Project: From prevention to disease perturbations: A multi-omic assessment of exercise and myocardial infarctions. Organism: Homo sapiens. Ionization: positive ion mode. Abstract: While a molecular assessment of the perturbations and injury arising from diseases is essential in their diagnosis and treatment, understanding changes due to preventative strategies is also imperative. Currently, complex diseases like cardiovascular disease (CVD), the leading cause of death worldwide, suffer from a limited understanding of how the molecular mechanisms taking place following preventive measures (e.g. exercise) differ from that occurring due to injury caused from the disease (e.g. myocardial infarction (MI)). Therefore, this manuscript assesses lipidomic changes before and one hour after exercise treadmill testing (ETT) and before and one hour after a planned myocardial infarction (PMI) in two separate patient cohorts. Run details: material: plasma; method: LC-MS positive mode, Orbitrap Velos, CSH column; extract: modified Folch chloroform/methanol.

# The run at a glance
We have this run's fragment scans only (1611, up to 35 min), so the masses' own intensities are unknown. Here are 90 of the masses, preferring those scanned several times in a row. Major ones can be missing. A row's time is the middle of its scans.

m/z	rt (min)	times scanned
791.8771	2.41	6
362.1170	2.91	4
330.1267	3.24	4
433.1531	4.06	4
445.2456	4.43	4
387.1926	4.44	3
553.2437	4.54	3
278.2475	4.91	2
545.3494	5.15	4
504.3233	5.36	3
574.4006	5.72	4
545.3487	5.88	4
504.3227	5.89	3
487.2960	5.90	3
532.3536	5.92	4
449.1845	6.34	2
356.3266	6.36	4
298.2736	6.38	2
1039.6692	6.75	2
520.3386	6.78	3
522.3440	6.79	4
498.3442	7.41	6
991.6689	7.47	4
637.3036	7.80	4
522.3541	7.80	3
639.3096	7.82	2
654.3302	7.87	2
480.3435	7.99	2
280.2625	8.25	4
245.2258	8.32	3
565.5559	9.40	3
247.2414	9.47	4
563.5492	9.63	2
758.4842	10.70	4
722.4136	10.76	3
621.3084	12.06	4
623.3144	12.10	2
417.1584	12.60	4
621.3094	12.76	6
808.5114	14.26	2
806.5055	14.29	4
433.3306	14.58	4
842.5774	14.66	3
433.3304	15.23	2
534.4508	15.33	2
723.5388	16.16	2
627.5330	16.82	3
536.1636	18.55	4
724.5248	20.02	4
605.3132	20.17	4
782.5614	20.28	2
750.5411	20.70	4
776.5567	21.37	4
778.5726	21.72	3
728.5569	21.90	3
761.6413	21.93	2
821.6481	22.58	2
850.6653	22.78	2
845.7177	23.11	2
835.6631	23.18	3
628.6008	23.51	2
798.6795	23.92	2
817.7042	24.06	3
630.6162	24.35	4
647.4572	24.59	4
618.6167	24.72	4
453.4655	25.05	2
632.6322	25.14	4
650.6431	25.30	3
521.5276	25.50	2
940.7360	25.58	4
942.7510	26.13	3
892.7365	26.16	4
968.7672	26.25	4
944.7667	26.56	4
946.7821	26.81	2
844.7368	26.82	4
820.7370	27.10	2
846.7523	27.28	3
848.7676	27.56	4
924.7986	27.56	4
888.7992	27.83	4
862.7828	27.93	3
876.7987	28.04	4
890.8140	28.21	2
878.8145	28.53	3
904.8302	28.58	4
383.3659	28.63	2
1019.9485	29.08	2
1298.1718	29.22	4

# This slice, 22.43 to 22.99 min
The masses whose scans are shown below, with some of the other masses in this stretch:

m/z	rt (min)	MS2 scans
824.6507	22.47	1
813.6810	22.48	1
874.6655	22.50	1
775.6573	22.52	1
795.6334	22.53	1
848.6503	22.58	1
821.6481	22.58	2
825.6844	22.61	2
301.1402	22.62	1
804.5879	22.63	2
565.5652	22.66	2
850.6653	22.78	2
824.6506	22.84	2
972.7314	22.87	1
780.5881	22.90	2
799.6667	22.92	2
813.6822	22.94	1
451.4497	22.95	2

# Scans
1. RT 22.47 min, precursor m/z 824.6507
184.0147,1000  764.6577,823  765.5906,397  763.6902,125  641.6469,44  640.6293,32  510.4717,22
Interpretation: Ion formula C48H91NO7P+; adduct and structure open. A better scan would help confirm this.

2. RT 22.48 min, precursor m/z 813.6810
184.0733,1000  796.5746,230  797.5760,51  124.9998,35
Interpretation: sphingomyelin; SM 42:2;O2; C47H93N2O6P; [M+H]+.
Annotated peaks: 184.0733 = C5H15NO4P+

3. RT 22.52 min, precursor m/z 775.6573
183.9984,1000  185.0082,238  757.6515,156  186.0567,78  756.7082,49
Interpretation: Tentative composition C44H90N2O6P+. The selected precursor is its M+2 isotope peak.

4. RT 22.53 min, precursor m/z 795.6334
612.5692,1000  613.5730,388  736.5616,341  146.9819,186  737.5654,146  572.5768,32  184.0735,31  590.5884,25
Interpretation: C44H89N2NaO6P+; most likely C44H89N2O6P as [M+Na]+. No structure assigned. Likely class: Sphingolipids.
Annotated peaks: 146.9819 = C2H5NaO4P+; 736.5616 = C41H80NNaO6P+ loss of C3H9N

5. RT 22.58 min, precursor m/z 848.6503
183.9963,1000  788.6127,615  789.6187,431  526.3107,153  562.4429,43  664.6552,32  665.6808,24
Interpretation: Tentative composition C50H91NO7P+. A better scan would help confirm this.

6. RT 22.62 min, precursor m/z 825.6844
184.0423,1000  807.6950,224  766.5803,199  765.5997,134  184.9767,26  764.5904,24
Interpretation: Ion formula C48H94N2O6P+; adduct and structure open. A better scan would help confirm this.

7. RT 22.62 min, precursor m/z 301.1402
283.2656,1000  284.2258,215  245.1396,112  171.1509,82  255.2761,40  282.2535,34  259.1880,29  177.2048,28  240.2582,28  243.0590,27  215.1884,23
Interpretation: Tentative composition C16H22NaO4+. A better scan would help confirm this.

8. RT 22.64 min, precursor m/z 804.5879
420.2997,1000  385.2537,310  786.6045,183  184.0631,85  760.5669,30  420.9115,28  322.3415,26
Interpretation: Ion formula C47H83NO7P+; adduct and structure open. Likely class: Glycerophospholipids. A better scan would help confirm this.
Annotated peaks: 385.2537 = C28H33O+

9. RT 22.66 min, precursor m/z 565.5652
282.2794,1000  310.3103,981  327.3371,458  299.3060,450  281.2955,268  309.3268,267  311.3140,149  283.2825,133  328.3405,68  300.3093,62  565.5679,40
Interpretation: Likely N-[2-(hexadecanoylamino)ethyl]octadecanamide, CCCCCCCCCCCCCCCCCC(=O)NCCNC(=O)CCCCCCCCCCCCCCC or a close isomer (C36H72N2O2, [M+H]+). Likely class: Fatty Acyls.
Annotated peaks: 281.2955 = C18H37N2+; 282.2794 = C18H36NO+; 299.3060 = C18H39N2O+; 309.3268 = C20H41N2+; 310.3103 = C20H40NO+; 327.3371 = C20H43N2O+; 565.5679 = precursor

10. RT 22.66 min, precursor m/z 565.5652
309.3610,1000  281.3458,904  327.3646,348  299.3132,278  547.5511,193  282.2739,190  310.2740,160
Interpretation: Ion formula C36H73N2O2+; adduct and structure open. A better scan would help confirm this. Much of the strong signal is not assigned to this ion.

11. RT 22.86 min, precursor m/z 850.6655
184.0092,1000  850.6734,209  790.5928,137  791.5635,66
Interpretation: Tentative composition C50H93NO7P+. A better scan would help confirm this. Much of the strong signal is not assigned to this ion.

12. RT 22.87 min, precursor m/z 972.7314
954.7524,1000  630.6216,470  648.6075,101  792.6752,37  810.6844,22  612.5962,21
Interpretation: Tentative composition C54H102NO13+. Much of the strong signal is not assigned to this ion.

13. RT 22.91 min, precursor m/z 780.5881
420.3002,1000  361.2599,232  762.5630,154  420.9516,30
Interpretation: Tentatively the lipid PE 40:3 (C45H84NO8P, [M+H-H2O]+).
Annotated peaks: 361.2599 = C22H35NO3+•

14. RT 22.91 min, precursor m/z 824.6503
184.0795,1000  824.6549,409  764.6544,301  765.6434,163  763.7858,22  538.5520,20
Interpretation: Tentative composition C48H91NO7P+. A better scan would help confirm this. Much of the strong signal is not assigned to this ion.

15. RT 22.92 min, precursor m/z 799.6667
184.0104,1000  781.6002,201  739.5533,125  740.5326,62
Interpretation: Tentative composition C46H92N2O6P+. A better scan would help confirm this.

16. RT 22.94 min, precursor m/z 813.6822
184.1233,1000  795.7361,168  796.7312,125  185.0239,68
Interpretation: Tentative composition C47H94N2O6P+.

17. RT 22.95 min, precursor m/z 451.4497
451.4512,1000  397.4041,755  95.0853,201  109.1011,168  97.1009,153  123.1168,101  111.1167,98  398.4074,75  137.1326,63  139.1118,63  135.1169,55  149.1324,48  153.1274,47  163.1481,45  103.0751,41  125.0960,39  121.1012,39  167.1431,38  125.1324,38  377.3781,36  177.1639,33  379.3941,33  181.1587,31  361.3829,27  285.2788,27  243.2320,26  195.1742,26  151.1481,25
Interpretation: Tentative composition C30H59O2+. Another ion of the same compound would help confirm this.
Annotated peaks: 95.0853 = C7H11+; 97.1009 = C7H13+; 103.0751 = C5H11O2+; 109.1011 = C8H13+; 111.1167 = C8H15+; 121.1012 = C9H13+; 123.1168 = C9H15+; 125.0960 = C8H13O+; 125.1324 = C9H17+; 135.1169 = C10H15+; 137.1326 = C10H17+; 139.1118 = C9H15O+; 149.1324 = C11H17+; 153.1274 = C10H17O+; 163.1481 = C12H19+; 167.1431 = C11H19O+; 177.1639 = C13H21+; 181.1587 = C12H21O+; 377.3781 = C26H49O+ loss of C4H10O; 379.3941 = C26H51O+ loss of C4H8O; 397.4041 = C26H53O2+ loss of C4H6; 451.4512 = precursor

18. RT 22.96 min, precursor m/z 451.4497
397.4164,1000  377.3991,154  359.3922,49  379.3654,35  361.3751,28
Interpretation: Tentative composition C30H59O2+. Another ion of the same compound would help confirm this.

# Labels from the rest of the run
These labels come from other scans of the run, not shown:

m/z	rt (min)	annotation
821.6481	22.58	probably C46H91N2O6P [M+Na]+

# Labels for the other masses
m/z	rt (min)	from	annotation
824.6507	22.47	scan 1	probably C48H91NO7P+
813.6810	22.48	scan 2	SM 42:2;O2, C47H93N2O6P [M+H]+
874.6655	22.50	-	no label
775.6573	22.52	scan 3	perhaps an isotope peak of C44H90N2O6P+
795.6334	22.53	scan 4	probably C44H89N2O6P [M+Na]+
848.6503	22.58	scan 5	tentatively C50H91NO7P+
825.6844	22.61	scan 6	probably C48H94N2O6P+
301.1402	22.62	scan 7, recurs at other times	tentatively C16H22NaO4+ (perhaps background, or a peak's tail)
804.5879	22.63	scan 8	probably C47H83NO7P+
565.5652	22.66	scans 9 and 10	likely N-[2-(hexadecanoylamino)ethyl]octadecanamide or an isomer, C36H72N2O2 [M+H]+, usually a lab contaminant
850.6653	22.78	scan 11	tentatively C50H93NO7P+ (the spectrum may be mixed)
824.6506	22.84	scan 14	tentatively C48H91NO7P+ (the spectrum may be mixed)
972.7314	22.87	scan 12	tentatively C54H102NO13+ (the spectrum may be mixed)
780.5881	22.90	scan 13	tentatively PE 40:3, C45H84NO8P [M+H-H2O]+
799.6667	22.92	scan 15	tentatively C46H92N2O6P+
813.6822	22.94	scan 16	tentatively C47H94N2O6P+
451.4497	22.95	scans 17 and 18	tentatively C30H59O2+